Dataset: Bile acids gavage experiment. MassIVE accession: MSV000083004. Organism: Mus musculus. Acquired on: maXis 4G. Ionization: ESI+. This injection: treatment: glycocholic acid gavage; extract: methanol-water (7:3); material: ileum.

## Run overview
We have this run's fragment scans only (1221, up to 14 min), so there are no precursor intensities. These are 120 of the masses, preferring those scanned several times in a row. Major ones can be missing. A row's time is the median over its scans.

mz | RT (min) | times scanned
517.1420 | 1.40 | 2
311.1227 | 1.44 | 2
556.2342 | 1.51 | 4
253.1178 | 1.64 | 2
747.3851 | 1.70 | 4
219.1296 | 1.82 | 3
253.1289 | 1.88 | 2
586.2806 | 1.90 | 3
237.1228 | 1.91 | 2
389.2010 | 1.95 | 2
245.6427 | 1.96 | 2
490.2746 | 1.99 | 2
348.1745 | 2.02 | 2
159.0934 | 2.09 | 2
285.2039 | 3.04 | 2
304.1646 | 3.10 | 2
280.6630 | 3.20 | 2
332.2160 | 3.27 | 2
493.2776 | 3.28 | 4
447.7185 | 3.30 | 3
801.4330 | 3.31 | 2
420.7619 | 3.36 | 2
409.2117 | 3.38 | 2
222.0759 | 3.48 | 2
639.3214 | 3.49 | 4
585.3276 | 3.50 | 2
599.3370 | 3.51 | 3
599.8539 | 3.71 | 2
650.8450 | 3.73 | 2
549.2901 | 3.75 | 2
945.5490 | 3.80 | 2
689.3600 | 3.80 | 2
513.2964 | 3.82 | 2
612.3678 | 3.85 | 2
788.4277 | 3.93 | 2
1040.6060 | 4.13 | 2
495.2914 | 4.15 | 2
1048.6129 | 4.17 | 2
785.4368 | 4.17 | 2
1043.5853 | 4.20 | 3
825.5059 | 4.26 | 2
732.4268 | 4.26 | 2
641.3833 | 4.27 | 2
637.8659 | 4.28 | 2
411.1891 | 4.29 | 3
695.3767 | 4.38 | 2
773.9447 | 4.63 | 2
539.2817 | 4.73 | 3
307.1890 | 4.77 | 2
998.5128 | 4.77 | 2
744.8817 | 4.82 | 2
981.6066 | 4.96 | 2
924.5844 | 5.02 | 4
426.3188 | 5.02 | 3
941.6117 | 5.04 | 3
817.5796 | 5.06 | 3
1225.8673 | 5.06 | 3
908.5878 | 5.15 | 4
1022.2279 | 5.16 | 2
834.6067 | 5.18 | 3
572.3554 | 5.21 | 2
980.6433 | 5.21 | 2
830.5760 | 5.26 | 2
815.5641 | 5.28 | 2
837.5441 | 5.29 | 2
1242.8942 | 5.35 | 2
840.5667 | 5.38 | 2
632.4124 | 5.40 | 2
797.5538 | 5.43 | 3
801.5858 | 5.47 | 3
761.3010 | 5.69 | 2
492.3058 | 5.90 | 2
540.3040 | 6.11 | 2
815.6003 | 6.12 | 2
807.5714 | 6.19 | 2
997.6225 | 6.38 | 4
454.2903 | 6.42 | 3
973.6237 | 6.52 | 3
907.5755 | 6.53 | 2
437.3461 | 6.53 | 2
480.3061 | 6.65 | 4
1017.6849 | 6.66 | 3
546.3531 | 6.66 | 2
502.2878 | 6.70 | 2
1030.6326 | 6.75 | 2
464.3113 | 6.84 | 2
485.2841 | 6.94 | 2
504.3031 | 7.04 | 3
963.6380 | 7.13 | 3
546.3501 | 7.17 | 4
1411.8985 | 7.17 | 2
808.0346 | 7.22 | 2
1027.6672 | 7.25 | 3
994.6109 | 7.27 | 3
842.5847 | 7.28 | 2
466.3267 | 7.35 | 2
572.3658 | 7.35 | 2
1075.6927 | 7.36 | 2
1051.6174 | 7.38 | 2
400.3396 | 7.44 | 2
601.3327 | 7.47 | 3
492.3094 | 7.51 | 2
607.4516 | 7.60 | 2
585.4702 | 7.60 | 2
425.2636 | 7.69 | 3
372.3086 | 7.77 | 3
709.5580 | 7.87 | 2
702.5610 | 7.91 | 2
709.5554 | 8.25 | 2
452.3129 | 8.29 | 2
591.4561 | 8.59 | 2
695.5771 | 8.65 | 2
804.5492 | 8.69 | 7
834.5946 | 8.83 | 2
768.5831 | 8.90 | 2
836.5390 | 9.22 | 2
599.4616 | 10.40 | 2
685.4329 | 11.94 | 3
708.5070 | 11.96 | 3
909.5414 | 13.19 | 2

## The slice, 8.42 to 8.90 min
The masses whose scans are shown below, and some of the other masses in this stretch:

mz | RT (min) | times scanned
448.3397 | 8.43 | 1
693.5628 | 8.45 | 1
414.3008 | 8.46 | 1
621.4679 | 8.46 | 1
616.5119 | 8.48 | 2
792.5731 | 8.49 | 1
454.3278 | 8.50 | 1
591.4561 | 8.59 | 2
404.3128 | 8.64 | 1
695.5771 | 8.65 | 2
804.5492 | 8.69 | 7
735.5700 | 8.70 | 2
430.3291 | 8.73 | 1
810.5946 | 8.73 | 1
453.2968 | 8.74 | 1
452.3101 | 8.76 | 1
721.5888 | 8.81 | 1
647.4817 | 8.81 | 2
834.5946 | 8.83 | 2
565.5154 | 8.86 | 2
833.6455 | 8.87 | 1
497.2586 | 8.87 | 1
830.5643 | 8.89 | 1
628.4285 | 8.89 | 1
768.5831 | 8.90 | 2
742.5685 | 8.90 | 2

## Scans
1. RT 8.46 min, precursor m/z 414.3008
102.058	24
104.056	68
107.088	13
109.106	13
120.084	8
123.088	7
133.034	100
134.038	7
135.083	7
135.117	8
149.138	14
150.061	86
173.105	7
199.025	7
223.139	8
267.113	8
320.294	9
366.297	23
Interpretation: The ion is C23H44NO3S+. A better scan would help confirm this. Much of the strong signal is not assigned to this ion.

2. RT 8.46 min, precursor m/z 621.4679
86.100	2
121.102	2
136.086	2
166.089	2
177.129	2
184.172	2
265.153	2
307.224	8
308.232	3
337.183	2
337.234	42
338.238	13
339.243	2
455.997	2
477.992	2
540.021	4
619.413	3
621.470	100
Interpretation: Tentative composition C35H66NaO7+. A better scan would help confirm this.

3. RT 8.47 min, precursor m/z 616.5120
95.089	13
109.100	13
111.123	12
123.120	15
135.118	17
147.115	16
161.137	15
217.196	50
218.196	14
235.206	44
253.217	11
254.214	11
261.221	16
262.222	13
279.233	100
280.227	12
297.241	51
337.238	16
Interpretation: Assigned product ions: 337.238 C20H33O4+, 280.227 C17H30NO2+, 279.233 C18H31O2+, 261.221 C18H29O+, 235.206 C16H27O+, 217.196 C16H25+. Tentative composition C35H70NO7+.

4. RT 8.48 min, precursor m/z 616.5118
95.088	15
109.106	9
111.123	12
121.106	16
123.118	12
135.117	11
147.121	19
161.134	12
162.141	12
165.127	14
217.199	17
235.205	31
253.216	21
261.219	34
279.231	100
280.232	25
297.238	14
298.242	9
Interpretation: Tentative composition C35H70NO7+. A better scan would help confirm this.

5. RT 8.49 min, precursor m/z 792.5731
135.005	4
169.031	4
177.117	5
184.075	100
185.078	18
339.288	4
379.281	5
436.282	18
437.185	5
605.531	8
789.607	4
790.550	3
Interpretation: Assigned ions: 436.282 C21H43NO6P+, 184.075 C12H10NO+. A weak lead: PC 34:1;O2, C42H82NO10P, [M+H]+. Confidence 0.58.

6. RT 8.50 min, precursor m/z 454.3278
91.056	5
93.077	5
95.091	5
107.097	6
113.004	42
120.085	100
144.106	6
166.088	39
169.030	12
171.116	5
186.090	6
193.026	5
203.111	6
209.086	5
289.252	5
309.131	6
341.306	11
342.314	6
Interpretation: Fragment formulas: 289.252 C20H33O+, 171.116 C13H15+. Tentative composition C29H44NO3+. Much of the strong signal is not assigned to this ion.

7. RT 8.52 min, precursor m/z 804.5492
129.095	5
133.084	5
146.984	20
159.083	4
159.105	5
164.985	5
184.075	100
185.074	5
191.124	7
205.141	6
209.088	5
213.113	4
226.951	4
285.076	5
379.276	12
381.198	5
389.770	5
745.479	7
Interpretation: Fragments: 745.479 C43H70O8P+, 184.075 C5H15NO4P+, 146.984 C4H4O4P+. C46H79NO8P+; most likely C46H78NO8P as [M+H]+. No structure assigned. Confidence 0.98. Class: Glycerophospholipids.

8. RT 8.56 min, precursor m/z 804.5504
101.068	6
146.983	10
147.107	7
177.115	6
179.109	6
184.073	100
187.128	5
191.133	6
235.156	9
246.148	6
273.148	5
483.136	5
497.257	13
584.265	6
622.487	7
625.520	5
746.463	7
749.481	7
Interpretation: Fragments: 246.148 C15H20NO2+, 184.073 C5H15NO4P+. C46H79NO8P+; most likely C46H78NO8P as [M+H]+. No structure assigned. Confidence 0.79.

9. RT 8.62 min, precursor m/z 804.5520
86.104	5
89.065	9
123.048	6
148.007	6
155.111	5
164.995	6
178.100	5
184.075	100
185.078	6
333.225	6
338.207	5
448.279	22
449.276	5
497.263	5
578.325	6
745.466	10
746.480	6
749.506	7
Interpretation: Assigned ions: 578.325 C31H49NO7P+, 164.995 C4H6O5P+. Lipid: PC 38:7 (C46H78NO8P, [M+H]+).

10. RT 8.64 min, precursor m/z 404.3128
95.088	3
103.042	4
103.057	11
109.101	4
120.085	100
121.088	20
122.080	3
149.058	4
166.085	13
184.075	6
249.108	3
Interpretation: The ion is C25H42NO3+. A better scan would help confirm this. Much of the strong signal is not assigned to this ion.

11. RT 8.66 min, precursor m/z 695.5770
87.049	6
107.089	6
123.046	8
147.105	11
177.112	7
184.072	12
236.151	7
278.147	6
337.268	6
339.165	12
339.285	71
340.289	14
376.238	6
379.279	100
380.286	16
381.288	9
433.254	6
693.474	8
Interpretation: Unknown.

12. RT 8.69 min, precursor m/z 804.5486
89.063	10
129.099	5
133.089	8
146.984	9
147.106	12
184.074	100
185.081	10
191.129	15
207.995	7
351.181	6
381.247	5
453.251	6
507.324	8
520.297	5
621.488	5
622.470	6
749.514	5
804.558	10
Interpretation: Assigned product ions: 191.129 C9H19O4+, 185.081 C9H13O4+, 184.074 C5H15NO4P+, 146.984 C4H4O4P+. C46H79NO8P+; most likely C46H78NO8P as [M+H]+. No structure assigned. Confidence 0.92.

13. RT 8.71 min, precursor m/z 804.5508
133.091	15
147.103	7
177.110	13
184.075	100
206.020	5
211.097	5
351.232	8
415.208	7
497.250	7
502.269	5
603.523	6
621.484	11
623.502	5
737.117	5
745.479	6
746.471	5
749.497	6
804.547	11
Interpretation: Assigned ions: 745.479 C43H70O8P+, 621.484 C34H70O7P+, 415.208 C31H27O+, 184.075 C12H10NO+. C46H79NO8P+; most likely C46H78NO8P as [M+H]+. No structure assigned. Confidence 0.92.

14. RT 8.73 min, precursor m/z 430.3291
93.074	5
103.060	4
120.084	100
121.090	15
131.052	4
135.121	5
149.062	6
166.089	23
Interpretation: The ion is C27H44NO3+. A better scan would help confirm this. Much of the strong signal is not assigned to this ion.

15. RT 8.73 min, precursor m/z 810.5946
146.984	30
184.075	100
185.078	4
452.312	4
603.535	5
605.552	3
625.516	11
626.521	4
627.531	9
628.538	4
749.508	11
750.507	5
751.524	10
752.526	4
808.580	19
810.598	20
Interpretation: Peaks explained: 751.524 C41H77NaO8P+, 146.984 C4H4O4P+. The ion is C44H86NNaO8P+.

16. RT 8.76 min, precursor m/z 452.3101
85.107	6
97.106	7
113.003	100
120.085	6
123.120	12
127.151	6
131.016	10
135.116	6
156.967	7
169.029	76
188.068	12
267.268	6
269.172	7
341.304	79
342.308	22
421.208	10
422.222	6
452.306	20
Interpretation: Tentative composition C27H43NNaO3+. This ion alone may not settle the call.

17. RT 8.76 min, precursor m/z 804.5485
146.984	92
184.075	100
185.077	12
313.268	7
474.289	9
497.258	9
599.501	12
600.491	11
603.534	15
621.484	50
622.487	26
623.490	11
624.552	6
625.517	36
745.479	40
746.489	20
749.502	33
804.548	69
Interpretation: Peaks explained: 184.075 C12H10NO+, 146.984 C4H4O4P+. The ion is C44H80NNaO8P+. Confidence 0.98.

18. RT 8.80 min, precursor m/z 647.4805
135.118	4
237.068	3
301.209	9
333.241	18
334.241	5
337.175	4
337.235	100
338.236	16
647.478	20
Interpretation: Tentative composition C37H68NaO7+. This ion alone may not settle the call. Confidence 0.63.

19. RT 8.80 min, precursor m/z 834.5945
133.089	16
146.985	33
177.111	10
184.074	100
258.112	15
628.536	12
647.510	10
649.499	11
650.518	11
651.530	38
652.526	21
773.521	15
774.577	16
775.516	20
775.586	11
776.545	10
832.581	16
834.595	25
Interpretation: Assigned product ions: 652.526 C35H75NO7P+, 258.112 C15H16NO3+, 184.074 C5H15NO4P+, 146.985 C4H4O4P+. A weak lead: PC 40:6, C48H84NO8P, [M+H]+. Confidence 0.59.

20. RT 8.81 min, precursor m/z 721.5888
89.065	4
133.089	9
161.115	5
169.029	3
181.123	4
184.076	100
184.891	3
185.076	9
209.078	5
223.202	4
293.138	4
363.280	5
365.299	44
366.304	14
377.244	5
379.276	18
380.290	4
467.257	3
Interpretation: C40H83NO7P+; most likely C40H82NO7P as [M+H]+. No structure assigned. The selected precursor is its M+1 isotope peak. Confidence 0.70.

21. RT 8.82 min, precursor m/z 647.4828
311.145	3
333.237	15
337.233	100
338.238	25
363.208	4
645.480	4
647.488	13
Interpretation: Tentative composition C37H68NaO7+. This ion alone may not settle the call.

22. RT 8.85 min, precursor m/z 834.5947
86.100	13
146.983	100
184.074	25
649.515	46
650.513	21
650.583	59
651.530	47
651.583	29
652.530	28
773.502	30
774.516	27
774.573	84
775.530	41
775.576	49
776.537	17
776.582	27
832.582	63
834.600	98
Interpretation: Tentative composition C46H86NNaO8P+.

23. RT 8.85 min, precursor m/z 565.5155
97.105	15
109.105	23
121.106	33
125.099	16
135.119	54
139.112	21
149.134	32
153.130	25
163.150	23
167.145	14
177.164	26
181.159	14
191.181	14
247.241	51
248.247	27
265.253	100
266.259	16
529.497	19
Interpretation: The ion is C36H69O4+. A better scan would help confirm this.

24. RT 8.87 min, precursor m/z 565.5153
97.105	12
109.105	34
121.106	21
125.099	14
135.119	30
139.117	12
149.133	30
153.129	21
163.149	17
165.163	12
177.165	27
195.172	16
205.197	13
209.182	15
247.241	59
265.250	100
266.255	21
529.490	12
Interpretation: Tentative composition C36H69O4+. A better scan would help confirm this. Much of the strong signal is not assigned to this ion.

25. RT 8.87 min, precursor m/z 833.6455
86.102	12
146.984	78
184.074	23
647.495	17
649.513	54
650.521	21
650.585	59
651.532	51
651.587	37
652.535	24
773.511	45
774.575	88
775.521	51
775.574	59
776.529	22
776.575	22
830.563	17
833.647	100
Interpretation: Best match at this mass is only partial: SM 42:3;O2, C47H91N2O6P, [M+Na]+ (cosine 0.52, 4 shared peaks). Mass differences fit C3H9N to 774.575.

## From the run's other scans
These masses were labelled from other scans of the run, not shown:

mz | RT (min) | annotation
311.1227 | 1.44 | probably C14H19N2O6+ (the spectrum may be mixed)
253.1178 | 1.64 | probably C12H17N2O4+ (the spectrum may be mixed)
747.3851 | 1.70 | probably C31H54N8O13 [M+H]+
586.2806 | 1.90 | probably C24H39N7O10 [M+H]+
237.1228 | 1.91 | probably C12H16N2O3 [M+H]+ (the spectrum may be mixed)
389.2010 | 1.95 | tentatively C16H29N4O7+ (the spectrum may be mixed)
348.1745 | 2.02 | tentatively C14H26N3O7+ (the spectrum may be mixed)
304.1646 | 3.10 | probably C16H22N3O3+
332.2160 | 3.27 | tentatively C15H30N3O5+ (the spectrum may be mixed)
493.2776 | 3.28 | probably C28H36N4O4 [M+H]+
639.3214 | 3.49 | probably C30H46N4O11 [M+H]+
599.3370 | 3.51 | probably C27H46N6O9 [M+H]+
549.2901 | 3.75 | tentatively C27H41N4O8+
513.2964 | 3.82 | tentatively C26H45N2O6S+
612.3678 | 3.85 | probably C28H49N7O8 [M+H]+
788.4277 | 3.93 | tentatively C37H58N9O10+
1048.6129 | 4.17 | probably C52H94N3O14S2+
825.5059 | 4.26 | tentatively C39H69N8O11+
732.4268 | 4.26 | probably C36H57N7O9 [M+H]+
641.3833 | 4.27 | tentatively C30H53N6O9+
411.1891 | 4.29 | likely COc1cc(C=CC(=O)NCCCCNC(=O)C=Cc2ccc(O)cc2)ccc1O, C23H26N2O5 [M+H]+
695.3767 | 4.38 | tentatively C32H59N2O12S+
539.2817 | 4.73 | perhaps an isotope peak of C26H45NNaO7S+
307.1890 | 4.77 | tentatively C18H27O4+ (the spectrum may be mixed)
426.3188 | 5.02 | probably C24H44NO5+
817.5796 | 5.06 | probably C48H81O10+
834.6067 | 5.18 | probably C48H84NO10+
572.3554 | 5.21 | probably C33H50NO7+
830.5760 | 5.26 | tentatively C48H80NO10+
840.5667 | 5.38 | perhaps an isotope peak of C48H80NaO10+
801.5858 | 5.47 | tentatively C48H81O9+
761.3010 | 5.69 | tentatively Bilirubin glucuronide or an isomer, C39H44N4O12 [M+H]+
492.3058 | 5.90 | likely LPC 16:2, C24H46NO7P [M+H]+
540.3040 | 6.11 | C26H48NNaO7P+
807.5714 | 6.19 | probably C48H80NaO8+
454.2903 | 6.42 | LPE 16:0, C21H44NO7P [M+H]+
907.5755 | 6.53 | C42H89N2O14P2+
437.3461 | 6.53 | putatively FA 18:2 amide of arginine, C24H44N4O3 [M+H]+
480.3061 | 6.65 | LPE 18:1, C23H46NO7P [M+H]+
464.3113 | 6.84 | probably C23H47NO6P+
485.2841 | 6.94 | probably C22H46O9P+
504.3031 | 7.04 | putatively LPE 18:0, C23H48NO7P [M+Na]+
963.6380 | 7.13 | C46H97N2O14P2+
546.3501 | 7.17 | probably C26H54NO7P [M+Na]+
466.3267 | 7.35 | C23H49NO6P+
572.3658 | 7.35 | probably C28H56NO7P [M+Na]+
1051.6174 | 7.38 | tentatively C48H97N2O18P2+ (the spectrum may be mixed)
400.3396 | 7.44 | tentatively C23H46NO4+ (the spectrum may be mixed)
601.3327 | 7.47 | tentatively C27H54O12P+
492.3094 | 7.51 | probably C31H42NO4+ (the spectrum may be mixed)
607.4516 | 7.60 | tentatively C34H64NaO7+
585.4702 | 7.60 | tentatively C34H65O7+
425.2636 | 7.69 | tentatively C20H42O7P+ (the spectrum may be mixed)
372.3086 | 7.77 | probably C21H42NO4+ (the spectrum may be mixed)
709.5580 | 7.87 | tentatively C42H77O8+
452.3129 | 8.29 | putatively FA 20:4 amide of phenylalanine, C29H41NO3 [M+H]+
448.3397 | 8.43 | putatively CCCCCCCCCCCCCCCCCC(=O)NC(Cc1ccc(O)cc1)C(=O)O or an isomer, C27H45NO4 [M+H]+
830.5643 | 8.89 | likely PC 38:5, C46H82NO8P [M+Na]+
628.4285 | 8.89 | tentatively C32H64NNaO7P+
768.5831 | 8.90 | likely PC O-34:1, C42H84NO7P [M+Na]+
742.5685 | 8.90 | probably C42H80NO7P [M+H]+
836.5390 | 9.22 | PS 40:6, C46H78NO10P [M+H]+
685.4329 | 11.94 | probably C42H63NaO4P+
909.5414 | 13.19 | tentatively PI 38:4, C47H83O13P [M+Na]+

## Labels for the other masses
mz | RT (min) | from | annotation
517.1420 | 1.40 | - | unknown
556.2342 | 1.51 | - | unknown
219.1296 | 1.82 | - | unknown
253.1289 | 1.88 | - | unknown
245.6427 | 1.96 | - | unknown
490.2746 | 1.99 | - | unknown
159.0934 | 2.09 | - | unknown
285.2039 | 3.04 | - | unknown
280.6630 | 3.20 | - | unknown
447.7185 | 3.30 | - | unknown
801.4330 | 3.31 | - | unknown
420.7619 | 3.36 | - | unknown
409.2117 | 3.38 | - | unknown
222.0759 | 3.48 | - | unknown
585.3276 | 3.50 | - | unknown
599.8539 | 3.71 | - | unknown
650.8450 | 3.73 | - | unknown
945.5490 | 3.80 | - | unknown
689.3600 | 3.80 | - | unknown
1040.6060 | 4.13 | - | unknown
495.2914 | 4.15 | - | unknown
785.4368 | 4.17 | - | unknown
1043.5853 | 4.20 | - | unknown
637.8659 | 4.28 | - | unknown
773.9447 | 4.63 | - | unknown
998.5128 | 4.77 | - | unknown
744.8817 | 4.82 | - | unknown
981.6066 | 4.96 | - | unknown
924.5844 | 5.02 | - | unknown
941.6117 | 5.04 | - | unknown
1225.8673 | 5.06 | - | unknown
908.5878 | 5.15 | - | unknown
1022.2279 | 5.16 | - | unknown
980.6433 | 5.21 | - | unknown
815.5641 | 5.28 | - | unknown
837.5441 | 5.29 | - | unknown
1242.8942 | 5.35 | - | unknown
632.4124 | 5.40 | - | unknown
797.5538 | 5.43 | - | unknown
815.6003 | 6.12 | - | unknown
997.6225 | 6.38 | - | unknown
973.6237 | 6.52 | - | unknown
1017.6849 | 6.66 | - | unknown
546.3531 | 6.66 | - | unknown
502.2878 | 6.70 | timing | probably [M+Na]+ of the molecule that gives 480.3061 (LPE 18:1)
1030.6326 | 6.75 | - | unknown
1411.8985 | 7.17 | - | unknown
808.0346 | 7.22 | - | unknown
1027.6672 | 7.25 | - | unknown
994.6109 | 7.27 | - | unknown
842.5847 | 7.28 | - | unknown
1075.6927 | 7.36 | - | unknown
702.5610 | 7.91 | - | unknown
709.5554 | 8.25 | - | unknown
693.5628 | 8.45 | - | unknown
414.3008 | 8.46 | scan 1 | probably C23H44NO3S+ (the spectrum may be mixed)
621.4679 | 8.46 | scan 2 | tentatively C35H66NaO7+
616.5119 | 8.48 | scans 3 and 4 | tentatively C35H70NO7+
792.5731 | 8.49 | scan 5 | tentatively PC 34:1;O2, C42H82NO10P [M+H]+
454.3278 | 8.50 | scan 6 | tentatively C29H44NO3+ (the spectrum may be mixed)
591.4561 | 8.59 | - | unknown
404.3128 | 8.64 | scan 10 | probably C25H42NO3+ (the spectrum may be mixed)
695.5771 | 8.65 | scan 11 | unknown
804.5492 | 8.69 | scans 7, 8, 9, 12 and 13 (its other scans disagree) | PC 38:7, C46H78NO8P [M+H]+
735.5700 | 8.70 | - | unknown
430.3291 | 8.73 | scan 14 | probably C27H44NO3+ (the spectrum may be mixed)
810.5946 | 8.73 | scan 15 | probably C44H86NNaO8P+
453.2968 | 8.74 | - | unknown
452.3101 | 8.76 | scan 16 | tentatively C27H43NNaO3+
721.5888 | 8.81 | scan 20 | perhaps an isotope peak of C40H83NO7P+
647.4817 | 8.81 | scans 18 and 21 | tentatively C37H68NaO7+
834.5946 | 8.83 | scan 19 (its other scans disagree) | tentatively PC 40:6, C48H84NO8P [M+H]+
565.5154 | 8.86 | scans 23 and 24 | probably C36H69O4+
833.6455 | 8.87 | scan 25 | unknown
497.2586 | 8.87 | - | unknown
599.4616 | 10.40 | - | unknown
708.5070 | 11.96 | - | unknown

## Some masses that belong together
- At 6.65 min, 2 masses probably come from one molecule, LPE 18:1 (C23H46NO7P): 480.3061 [M+H]+ and 502.2878 [M+Na]+.